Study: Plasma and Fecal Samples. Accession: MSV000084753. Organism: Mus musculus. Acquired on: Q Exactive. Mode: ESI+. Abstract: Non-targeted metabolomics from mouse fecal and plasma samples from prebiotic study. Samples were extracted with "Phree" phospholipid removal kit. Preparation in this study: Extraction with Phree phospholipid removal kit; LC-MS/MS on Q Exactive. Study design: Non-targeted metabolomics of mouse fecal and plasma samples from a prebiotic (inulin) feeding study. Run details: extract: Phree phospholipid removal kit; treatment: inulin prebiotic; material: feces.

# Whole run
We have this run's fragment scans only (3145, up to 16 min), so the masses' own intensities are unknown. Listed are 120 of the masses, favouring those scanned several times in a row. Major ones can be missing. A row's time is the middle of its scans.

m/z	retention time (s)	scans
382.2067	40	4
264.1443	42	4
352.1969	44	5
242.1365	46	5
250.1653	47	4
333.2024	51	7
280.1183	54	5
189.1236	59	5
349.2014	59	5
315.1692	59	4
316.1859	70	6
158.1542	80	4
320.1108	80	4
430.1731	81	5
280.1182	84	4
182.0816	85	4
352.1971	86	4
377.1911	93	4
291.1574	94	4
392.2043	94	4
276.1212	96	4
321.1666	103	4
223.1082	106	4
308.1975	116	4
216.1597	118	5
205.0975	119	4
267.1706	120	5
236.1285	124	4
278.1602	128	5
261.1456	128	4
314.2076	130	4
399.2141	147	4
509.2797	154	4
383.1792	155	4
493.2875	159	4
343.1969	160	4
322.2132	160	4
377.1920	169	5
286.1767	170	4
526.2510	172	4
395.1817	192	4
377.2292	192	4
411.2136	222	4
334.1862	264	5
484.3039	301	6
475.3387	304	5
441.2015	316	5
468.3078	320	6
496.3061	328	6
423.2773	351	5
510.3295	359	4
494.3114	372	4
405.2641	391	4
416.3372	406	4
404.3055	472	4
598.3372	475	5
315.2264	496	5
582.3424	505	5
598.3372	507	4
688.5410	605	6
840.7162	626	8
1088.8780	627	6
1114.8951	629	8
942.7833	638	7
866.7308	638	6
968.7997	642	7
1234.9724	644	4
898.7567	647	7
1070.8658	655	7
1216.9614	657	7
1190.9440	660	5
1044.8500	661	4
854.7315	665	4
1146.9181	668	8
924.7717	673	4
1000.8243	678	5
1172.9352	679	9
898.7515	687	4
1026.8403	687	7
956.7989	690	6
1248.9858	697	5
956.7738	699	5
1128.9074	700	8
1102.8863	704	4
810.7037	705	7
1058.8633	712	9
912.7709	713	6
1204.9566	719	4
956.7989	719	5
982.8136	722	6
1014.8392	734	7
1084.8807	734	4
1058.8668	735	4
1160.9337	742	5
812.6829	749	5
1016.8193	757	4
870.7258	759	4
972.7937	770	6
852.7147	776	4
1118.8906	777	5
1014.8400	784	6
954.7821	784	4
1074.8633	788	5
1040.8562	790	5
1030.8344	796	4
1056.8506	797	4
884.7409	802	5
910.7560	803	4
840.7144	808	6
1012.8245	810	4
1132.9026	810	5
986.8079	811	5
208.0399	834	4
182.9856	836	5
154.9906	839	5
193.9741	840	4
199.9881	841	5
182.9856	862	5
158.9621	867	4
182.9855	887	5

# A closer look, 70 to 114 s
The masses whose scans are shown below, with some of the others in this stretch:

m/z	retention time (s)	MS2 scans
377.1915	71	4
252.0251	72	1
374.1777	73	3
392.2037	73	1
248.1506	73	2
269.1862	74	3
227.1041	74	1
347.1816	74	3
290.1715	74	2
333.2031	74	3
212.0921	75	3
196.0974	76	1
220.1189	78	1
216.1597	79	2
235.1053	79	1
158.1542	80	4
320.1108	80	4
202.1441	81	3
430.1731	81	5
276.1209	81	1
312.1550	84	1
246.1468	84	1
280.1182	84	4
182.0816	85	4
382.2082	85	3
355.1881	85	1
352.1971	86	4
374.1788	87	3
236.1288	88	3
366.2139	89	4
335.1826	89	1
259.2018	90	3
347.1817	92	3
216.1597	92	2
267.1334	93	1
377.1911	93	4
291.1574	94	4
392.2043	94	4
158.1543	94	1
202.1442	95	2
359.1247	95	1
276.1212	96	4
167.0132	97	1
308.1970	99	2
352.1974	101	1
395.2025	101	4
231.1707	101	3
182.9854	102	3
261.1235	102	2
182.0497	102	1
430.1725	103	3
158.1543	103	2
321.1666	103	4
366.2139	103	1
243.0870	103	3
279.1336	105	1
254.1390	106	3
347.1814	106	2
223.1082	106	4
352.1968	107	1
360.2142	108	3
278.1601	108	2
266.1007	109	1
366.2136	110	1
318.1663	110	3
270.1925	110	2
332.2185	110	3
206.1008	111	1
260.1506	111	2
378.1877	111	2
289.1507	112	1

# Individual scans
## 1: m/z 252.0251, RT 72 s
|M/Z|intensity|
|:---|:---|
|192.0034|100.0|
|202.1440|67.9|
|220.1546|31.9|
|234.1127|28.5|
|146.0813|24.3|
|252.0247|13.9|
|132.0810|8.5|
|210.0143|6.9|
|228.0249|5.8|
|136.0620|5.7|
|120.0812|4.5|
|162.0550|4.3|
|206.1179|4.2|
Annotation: Mass differences fit C2H4O2 to 192.0034. No confident formula. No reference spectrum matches.

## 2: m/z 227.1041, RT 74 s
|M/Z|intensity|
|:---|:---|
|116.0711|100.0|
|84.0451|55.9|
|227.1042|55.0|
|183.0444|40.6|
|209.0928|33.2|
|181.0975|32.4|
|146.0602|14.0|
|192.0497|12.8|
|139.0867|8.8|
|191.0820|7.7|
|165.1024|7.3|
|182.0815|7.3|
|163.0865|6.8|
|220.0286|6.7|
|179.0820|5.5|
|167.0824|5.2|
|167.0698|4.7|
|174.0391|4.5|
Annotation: Ion C10H15N2O4+, likely [M+H]+ of C10H14N2O4; structure open. (p = 0.82). Class: Carboxylic acids and derivatives. A better scan would help confirm this.
Peak assignments:
m/z 227.1042 C10H15N2O4+ (precursor)
m/z 209.0928 C10H13N2O3+ (H2O lost)
m/z 191.0820 C10H11N2O2+ (2 H2O lost)
m/z 182.0815 C9H12NO3+ (CH3NO lost)
m/z 181.0975 C9H13N2O2+ (CH2O2 lost)
m/z 179.0820 C9H11N2O2+ (CH4O2 lost)
m/z 167.0824 C8H11N2O2+ (C2H4O2 lost)
m/z 167.0698 C9H11O3+ (CH4N2O lost)
m/z 165.1024 C9H13N2O+ (CH2O3 lost)
m/z 163.0865 C9H11N2O+ (CH2O2 + H2O lost)
m/z 146.0602 C9H8NO+
m/z 139.0867 C7H11N2O+ (C3H4O3 lost)
m/z 116.0711 C5H10NO2+
m/z 84.0451 C4H6NO+
Possible structures for C10H14N2O4 [M+H]+ (probability):
0.48 PyroGlu-Pro, O=C1CCC(C(=O)N2CCCC2C(=O)O)N1
0.04 CC1=NC(C(=O)N2CCCC2C(=O)O)CO1
0.03 Cyclo(Pro-Glu), O=C(O)CCC1NC(=O)C2CCCN2C1=O
0.45 something else

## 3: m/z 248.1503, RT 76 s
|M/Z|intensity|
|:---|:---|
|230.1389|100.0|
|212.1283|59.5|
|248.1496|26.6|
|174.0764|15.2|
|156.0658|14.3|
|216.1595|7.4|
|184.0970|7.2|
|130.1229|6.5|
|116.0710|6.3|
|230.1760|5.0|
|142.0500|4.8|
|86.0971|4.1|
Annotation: Ion C11H22NO5+, likely [M+H]+ of C11H21NO5; structure open. (p = 0.75).
Peak assignments:
m/z 248.1496 C11H22NO5+ (precursor)
m/z 230.1389 C11H20NO4+ (H2O lost)
m/z 212.1283 C11H18NO3+ (2 H2O lost)
m/z 184.0970 C9H14NO3+
m/z 174.0764 C7H12NO4+ (C4H10O lost)
m/z 130.1229 C7H16NO+
m/z 116.0710 C5H10NO2+
m/z 86.0971 C5H12N+

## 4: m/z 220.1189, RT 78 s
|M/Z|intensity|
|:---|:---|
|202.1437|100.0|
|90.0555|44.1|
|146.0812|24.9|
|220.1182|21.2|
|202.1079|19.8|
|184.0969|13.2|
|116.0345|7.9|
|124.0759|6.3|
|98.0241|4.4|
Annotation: Likely pantothenic acid, CC(C)(CO)C(O)C(=O)NCCC(=O)O (C9H17NO5, [M+H]+). (p = 0.85).
Peak assignments:
m/z 220.1182 C9H18NO5+ (precursor)
m/z 202.1079 C9H16NO4+ (H2O lost)
m/z 184.0969 C9H14NO3+ (2 H2O lost)
m/z 146.0812 C6H12NO3+ from *NC(=O)C(O)C(C)(C)CO
m/z 124.0759 C7H10NO+
m/z 116.0345 C4H6NO3+ from *C(=O)NCCC(=O)O
m/z 98.0241 C4H4NO2+
m/z 90.0555 C3H8NO2+
Possible structures for C9H17NO5 [M+H]+ (probability):
0.85 pantothenic acid, CC(C)(CO)C(O)C(=O)NCCC(=O)O
0.15 something else

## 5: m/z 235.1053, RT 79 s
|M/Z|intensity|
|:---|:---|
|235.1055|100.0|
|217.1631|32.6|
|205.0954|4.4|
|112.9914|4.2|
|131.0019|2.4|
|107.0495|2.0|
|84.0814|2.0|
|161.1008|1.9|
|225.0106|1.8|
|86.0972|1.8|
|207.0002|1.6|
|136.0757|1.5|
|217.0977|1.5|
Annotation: Composition C10H16N2NaO3+; not identified further. This ion alone may not settle the call.

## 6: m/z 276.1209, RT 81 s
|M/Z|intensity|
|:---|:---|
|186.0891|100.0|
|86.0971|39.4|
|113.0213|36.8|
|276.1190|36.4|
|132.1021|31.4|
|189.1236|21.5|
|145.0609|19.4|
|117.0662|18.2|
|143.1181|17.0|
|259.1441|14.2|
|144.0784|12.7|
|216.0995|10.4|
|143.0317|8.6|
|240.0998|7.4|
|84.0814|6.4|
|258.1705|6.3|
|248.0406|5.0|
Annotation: Ion C13H19NNaO4+, likely [M+Na]+ of C13H19NO4; structure open. (p = 0.90). Class: Benzene and substituted derivatives.
Peak assignments:
m/z 276.1190 C13H19NNaO4+ (precursor)
m/z 216.0995 C11H15NNaO2+ (C2H4O2 lost)
m/z 186.0891 C10H13NNaO+ (C3H6O3 lost)
m/z 144.0784 C8H11NNa+
m/z 143.0317 C4H8NaO4+
m/z 132.1021 C6H14NO2+
m/z 113.0213 C3H6NaO3+
m/z 86.0971 C5H12N+
m/z 84.0814 C5H10N+

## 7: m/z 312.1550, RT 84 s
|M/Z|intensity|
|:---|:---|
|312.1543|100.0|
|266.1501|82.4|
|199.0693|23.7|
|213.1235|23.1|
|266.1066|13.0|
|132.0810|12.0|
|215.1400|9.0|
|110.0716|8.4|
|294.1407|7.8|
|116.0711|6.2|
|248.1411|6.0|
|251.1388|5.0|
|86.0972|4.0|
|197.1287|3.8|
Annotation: Best ion formula, uncertain: C12H23N3NaO5+. This ion alone may not settle the call.

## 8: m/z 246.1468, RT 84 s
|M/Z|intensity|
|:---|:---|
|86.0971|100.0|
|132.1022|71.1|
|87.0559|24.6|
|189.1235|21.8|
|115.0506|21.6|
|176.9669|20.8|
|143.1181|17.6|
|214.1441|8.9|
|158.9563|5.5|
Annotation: Low-mass fragments fit 143.1181 C7H15N2O+, 132.1022 C6H14NO2+, 115.0506 C4H7N2O2+, 87.0559 C3H7N2O+, 86.0971 C5H12N+. Possible markers: 86.0971 (leucine or isoleucine immonium). No confident formula. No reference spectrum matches.

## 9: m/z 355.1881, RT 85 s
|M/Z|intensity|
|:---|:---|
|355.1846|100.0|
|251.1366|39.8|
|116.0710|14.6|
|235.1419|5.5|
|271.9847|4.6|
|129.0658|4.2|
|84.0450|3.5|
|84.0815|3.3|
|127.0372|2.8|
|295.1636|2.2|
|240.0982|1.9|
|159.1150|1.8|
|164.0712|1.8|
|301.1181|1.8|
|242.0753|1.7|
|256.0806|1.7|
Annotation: Low-mass fragments fit 129.0658 C5H9N2O2+, 116.0710 C5H10NO2+, 84.0815 C5H10N+, 84.0450 C4H6NO+. No confident formula. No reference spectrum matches.

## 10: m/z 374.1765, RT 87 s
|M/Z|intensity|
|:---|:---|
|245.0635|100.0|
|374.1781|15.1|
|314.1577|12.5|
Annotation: Best ion formula, uncertain: C15H29NNaO8+. This ion alone may not settle the call. (p = 0.74).
Peak assignments:
m/z 374.1781 C15H29NNaO8+ (precursor)
m/z 314.1577 C13H25NNaO6+ (C2H4O2 lost)
m/z 245.0635 C8H14NaO7+

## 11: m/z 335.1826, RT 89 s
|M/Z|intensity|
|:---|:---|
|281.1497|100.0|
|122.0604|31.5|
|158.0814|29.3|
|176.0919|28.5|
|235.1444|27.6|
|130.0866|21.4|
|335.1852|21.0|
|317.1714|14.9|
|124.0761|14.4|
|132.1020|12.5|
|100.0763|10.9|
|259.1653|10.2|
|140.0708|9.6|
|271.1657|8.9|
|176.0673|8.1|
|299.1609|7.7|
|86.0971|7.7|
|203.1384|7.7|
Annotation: Ion C14H27N2O7+, likely [M+H]+ of C14H26N2O7; structure open. (p = 0.86).
Peak assignments:
m/z 335.1852 C14H27N2O7+ (precursor)
m/z 317.1714 C14H25N2O6+ (H2O lost)
m/z 299.1609 C14H23N2O5+ (2 H2O lost)
m/z 281.1497 C14H21N2O4+ (3 H2O lost)
m/z 271.1657 C13H23N2O4+ (CH2O2 + H2O lost)
m/z 259.1653 C12H23N2O4+ (C2H4O3 lost)
m/z 235.1444 C13H19N2O2+
m/z 176.0919 C7H14NO4+
m/z 158.0814 C7H12NO3+
m/z 140.0708 C7H10NO2+
m/z 132.1020 C6H14NO2+
m/z 130.0866 C6H12NO2+
m/z 124.0761 C7H10NO+
m/z 122.0604 C7H8NO+
m/z 100.0763 C5H10NO+
m/z 86.0971 C5H12N+

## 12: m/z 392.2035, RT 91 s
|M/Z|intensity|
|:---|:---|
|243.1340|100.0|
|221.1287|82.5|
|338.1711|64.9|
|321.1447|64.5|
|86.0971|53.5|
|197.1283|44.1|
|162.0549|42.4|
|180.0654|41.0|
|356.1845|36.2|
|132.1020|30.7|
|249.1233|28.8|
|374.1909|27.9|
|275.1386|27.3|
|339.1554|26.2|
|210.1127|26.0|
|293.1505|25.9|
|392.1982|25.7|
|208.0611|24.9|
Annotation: Mass differences fit 3 H2O to 338.1711. Low-mass fragments fit 86.0971 C5H12N+. Possible markers: 86.0971 (leucine or isoleucine immonium). Ranked ion formulas (unconfirmed): C16H30N3O8+, score 0.50. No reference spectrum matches.

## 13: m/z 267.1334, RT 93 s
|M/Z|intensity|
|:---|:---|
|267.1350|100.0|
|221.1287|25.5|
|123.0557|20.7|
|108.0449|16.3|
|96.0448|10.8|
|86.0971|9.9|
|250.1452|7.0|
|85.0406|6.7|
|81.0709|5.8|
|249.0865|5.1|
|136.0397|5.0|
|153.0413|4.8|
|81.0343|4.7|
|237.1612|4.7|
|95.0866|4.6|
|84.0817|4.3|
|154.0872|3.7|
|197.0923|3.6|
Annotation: Best ion formula, uncertain: C13H19N2O4+. (p = 0.54). Class: Carboxylic acids and derivatives.
Peak assignments:
m/z 267.1350 C13H19N2O4+ (precursor)
m/z 221.1287 C12H17N2O2+ (CH2O2 lost)
m/z 197.0923 C9H13N2O3+ (C4H6O lost)
m/z 154.0872 C8H12NO2+
m/z 136.0397 C7H6NO2+
m/z 123.0557 C6H7N2O+
m/z 108.0449 C6H6NO+
m/z 96.0448 C5H6NO+
m/z 95.0866 C7H11+
m/z 86.0971 C5H12N+
m/z 85.0406 C3H5N2O+
m/z 84.0817 C5H10N+
m/z 81.0709 C6H9+
m/z 81.0343 C5H5O+

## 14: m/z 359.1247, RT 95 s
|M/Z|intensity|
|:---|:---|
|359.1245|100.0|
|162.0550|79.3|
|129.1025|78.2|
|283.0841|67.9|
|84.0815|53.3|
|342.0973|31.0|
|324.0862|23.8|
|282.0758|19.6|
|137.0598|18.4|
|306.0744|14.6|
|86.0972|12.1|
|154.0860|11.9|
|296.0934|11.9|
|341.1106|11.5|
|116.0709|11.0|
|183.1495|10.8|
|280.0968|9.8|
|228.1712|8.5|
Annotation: Best ion formula, uncertain: C18H19N2O6+. (p = 0.78).
Peak assignments:
m/z 359.1245 C18H19N2O6+ (precursor)
m/z 342.0973 C18H16NO6+ (NH3 lost)
m/z 324.0862 C18H14NO5+ (H2O + NH3 lost)
m/z 296.0934 C17H14NO4+ (CH5NO2 lost)
m/z 283.0841 C16H13NO4+•
m/z 282.0758 C16H12NO4+ (C2H7NO2 lost)
m/z 280.0968 C17H14NO3+ (CH5NO3 lost)
m/z 162.0550 C9H8NO2+
m/z 154.0860 C8H12NO2+
m/z 137.0598 C8H9O2+
m/z 129.1025 C6H13N2O+
m/z 116.0709 C5H10NO2+
m/z 86.0972 C5H12N+
m/z 84.0815 C5H10N+

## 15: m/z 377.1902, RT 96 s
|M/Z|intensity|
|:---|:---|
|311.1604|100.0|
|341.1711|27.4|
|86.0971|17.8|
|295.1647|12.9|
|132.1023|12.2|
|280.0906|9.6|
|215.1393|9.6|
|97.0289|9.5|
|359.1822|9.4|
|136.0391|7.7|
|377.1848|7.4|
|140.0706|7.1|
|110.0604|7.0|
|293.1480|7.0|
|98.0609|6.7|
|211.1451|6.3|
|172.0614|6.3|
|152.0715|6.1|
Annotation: Best ion formula, uncertain: C16H29N2O8+. (p = 0.72). Class: Carboxylic acids and derivatives.
Peak assignments:
m/z 359.1822 C16H27N2O7+ (H2O lost)
m/z 341.1711 C16H25N2O6+ (2 H2O lost)
m/z 311.1604 C15H23N2O5+
m/z 295.1647 C15H23N2O4+
m/z 215.1393 C10H19N2O3+
m/z 211.1451 C11H19N2O2+
m/z 172.0614 C7H10NO4+
m/z 152.0715 C8H10NO2+
m/z 140.0706 C7H10NO2+
m/z 136.0391 C7H6NO2+
m/z 132.1023 C6H14NO2+
m/z 110.0604 C6H8NO+
m/z 98.0609 C5H8NO+
m/z 97.0289 C5H5O2+
m/z 86.0971 C5H12N+

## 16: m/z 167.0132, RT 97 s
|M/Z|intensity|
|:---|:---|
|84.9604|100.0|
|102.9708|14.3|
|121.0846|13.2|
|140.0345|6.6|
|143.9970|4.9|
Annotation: Probably not a sample metabolite as such: calcium adduct ion, CaC5H7N2O2+. (p = 0.86)

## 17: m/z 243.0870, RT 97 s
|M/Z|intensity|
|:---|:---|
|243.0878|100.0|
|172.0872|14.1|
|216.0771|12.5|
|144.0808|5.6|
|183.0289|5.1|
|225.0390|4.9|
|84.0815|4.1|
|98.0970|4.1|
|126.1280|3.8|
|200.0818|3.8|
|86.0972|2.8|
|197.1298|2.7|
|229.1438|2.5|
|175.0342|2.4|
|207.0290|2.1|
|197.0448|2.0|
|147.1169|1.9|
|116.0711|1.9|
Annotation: [M+H]+ of C12H10N4O2; best candidate, uncertain: lumichrome, Cc1cc2nc3[nH]c(=O)[nH]c(=O)c3nc2cc1C.

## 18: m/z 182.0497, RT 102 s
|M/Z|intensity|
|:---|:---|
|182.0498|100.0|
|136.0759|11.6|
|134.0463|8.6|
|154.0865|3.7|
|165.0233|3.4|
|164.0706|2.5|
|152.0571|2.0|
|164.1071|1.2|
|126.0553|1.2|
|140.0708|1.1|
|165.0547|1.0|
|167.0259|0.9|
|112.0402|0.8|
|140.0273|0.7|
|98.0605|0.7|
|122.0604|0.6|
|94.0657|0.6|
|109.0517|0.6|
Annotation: Composition C6H8N5S+; not identified further.

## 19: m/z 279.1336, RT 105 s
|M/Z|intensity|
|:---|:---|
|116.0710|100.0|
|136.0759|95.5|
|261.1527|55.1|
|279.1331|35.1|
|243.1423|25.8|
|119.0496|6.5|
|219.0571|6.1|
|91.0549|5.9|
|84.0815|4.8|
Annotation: [M+H]+ of C14H18N2O4; a weak lead is tyrosyl-proline, NC(Cc1ccc(O)cc1)C(=O)N1CCCC1C(=O)O or something close to it. (p = 0.53). Class: Carboxylic acids and derivatives.
Peak assignments:
m/z 279.1331 C14H19N2O4+ (precursor)
m/z 136.0759 C8H10NO+
m/z 119.0496 C8H7O+
m/z 116.0710 C5H10NO2+
m/z 91.0549 C7H7+
m/z 84.0815 C5H10N+

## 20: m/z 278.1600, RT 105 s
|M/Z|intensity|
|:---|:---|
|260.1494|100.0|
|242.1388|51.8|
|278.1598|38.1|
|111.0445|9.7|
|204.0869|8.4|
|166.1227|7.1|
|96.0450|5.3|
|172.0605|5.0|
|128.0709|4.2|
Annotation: Best ion formula, uncertain: C12H24NO6+. (p = 0.83).
Peak assignments:
m/z 278.1598 C12H24NO6+ (precursor)
m/z 260.1494 C12H22NO5+ (H2O lost)
m/z 242.1388 C12H20NO4+ (2 H2O lost)
m/z 204.0869 C8H14NO5+ (C4H10O lost)
m/z 166.1227 C10H16NO+
m/z 128.0709 C6H10NO2+
m/z 111.0445 C6H7O2+
m/z 96.0450 C5H6NO+

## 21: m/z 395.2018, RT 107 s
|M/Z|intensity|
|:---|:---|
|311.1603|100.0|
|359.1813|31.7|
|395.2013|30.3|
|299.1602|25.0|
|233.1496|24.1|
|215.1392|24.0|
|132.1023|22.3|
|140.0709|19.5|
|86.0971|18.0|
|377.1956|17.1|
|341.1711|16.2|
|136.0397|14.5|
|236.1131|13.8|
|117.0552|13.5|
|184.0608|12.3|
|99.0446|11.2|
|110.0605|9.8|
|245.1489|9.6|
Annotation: Ion C16H31N2O9+, likely [M+H]+ of C16H30N2O9; structure open. (p = 0.84). Class: Carboxylic acids and derivatives.
Peak assignments:
m/z 395.2013 C16H31N2O9+ (precursor)
m/z 359.1813 C16H27N2O7+ (2 H2O lost)
m/z 341.1711 C16H25N2O6+ (3 H2O lost)
m/z 311.1603 C15H23N2O5+
m/z 299.1602 C14H23N2O5+
m/z 245.1489 C11H21N2O4+
m/z 236.1131 C9H18NO6+
m/z 233.1496 C10H21N2O4+
m/z 215.1392 C10H19N2O3+
m/z 184.0608 C8H10NO4+
m/z 140.0709 C7H10NO2+
m/z 136.0397 C7H6NO2+
m/z 132.1023 C6H14NO2+
m/z 117.0552 C5H9O3+
m/z 110.0605 C6H8NO+
m/z 99.0446 C5H7O2+
m/z 86.0971 C5H12N+

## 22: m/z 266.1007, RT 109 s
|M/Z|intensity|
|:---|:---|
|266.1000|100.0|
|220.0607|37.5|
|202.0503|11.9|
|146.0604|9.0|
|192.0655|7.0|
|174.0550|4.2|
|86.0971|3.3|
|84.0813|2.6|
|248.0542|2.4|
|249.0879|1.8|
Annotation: Low-mass fragments fit 86.0971 C5H12N+, 84.0813 C5H10N+. No confident formula. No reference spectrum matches.

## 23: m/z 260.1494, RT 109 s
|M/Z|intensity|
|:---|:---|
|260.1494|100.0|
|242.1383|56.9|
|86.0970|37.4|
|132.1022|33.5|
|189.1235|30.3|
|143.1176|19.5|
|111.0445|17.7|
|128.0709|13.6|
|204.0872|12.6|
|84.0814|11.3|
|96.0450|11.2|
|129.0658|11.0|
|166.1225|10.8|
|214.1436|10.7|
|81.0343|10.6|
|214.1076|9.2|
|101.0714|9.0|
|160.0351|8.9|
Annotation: Best ion formula, uncertain: C12H22NO5+. (p = 0.79).
Peak assignments:
m/z 260.1494 C12H22NO5+ (precursor)
m/z 242.1383 C12H20NO4+ (H2O lost)
m/z 214.1436 C11H20NO3+ (CH2O2 lost)
m/z 214.1076 C10H16NO4+ (C2H6O lost)
m/z 204.0872 C8H14NO5+ (C4H8 lost)
m/z 166.1225 C10H16NO+ (C2H6O4 lost)
m/z 132.1022 C6H14NO2+
m/z 128.0709 C6H10NO2+
m/z 111.0445 C6H7O2+
m/z 96.0450 C5H6NO+
m/z 86.0970 C5H12N+
m/z 84.0814 C5H10N+
m/z 81.0343 C5H5O+

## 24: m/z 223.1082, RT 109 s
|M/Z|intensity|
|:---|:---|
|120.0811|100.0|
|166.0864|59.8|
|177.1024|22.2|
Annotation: Level 2: Glycyl-L-phenylalanine | C11H14N2O3 | [M+H]+ | NCC(=O)NC(Cc1ccccc1)C(=O)O. Belongs to Carboxylic acids and derivatives.
Peak assignments:
m/z 177.1024 C10H13N2O+ (CH2O2 lost)
m/z 166.0864 C9H12NO2+ from *NC(Cc1ccccc1)C(=O)O
m/z 120.0811 C8H10N+ phenylalanine immonium

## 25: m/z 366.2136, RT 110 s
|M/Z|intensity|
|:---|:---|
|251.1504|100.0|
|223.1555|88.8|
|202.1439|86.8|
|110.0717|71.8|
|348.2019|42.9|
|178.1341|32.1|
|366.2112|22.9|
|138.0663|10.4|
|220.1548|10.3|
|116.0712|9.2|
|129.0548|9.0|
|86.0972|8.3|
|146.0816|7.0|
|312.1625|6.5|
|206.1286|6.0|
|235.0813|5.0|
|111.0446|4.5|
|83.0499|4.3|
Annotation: Mass differences fit C6H10O4 to 220.1548. Ranked ion formulas (unconfirmed): C16H32NO8+, score 0.65; C17H28N5O4+, score 0.32. Under C16H32NO8+: fragment formulas: 348.2019 C16H30NO7+, 251.1504 C11H23O6+, 235.0813 C9H15O7+, 223.1555 C10H23O5+, 220.1548 C10H22NO4+, 202.1439 C10H20NO3+, 146.0816 C6H12NO3+, 129.0548 C6H9O3+, 116.0712 C5H10NO2+, 111.0446 C6H7O2+, 86.0972 C5H12N+, 83.0499 C5H7O+. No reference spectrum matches.

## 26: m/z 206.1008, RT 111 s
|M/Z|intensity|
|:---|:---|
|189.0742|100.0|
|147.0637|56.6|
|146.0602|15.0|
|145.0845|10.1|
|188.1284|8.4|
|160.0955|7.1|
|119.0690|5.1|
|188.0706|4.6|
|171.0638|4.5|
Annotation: Composition C11H13N2O2+; not identified further. The selected precursor is its M+1 isotope peak.

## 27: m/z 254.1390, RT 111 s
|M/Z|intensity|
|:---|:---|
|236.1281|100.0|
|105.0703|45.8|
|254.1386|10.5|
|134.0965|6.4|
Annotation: Level 3: related to the [M+H]+ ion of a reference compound, OCC(O)C(O)C(O)CNCCc1ccccc1, with -H2 (-2.0157 Da). Formula C13H19NO4, [M+H]+. Most simply two fewer hydrogens (one more ring or double bond), position undetermined.
Peak assignments:
m/z 254.1386 C13H20NO4+ (precursor)
m/z 236.1281 C13H18NO3+ (H2O lost)
m/z 134.0965 C9H12N+
m/z 105.0703 C8H9+

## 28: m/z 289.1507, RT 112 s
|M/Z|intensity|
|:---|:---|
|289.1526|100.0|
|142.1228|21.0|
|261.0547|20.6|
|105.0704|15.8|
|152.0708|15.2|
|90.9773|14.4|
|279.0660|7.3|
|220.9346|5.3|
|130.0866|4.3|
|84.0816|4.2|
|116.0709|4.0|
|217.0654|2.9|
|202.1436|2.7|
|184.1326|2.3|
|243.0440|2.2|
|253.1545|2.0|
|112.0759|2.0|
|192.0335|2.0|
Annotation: Low-mass fragments fit 152.0708 C8H10NO2+, 142.1228 C8H16NO+, 130.0866 C6H12NO2+, 116.0709 C5H10NO2+, 112.0759 C6H10NO+, 84.0816 C5H10N+. Possible markers: 84.0816 (lysine or pipecolate immonium). No confident formula. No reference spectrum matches.

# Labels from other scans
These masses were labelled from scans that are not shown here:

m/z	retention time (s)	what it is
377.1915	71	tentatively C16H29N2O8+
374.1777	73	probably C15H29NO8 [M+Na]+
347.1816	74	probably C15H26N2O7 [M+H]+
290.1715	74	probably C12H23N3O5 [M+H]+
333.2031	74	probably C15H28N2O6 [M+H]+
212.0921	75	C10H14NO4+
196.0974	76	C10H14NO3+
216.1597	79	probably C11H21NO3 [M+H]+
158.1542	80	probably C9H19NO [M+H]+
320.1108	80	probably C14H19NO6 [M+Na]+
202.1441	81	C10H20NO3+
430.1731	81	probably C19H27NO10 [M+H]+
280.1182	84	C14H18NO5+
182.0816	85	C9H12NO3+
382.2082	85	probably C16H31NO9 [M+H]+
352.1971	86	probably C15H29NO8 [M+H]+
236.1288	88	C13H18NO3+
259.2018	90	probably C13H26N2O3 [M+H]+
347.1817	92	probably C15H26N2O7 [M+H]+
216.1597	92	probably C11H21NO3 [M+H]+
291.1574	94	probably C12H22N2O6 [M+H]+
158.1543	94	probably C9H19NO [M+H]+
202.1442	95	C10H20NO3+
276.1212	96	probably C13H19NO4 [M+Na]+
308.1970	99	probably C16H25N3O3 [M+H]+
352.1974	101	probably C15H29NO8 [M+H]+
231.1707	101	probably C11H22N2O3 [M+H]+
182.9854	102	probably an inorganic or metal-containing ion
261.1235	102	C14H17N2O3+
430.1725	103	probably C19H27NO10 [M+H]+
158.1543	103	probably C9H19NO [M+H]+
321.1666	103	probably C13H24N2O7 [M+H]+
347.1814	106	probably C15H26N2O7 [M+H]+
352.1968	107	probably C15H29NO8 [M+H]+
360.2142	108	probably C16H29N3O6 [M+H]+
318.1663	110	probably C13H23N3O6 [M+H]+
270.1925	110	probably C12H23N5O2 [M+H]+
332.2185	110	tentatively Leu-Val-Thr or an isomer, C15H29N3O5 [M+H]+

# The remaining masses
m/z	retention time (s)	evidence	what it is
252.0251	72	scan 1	unknown
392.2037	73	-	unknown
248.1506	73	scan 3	probably C11H21NO5 [M+H]+
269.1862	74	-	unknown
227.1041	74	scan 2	probably C10H14N2O4 [M+H]+
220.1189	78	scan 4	likely pantothenic acid, C9H17NO5 [M+H]+
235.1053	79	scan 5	probably C10H16N2NaO3+
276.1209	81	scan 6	probably C13H19NO4 [M+Na]+
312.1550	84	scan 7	tentatively C12H23N3NaO5+
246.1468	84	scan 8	unknown
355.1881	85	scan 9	unknown
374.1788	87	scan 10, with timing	probably [M+Na]+ of the molecule that gives 352.1971 (C15H29NO8)
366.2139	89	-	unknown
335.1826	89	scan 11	probably C14H26N2O7 [M+H]+
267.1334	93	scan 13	tentatively C13H19N2O4+
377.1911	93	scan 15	tentatively C16H29N2O8+
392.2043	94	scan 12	unknown
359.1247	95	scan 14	tentatively C18H19N2O6+
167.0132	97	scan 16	probably a calcium adduct ion
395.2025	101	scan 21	probably C16H30N2O9 [M+H]+
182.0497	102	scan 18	probably C6H8N5S+
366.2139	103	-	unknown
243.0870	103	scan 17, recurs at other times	tentatively lumichrome, C12H10N4O2 [M+H]+ (perhaps background, or a peak's tail)
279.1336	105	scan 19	tentatively tyrosyl-proline or an isomer, C14H18N2O4 [M+H]+
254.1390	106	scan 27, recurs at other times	probably C13H19NO4 [M+H]+ (perhaps background, or a peak's tail)
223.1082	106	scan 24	putatively Glycyl-L-phenylalanine, C11H14N2O3 [M+H]+
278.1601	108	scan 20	tentatively C12H24NO6+
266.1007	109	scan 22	unknown
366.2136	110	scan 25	unknown
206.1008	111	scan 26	perhaps an isotope peak of C11H13N2O2+
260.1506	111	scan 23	tentatively C12H22NO5+
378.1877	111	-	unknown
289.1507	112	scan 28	unknown

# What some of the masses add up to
- At 86 s, 2 masses probably come from one molecule, C15H29NO8: 352.1971 [M+H]+ and 374.1788 [M+Na]+.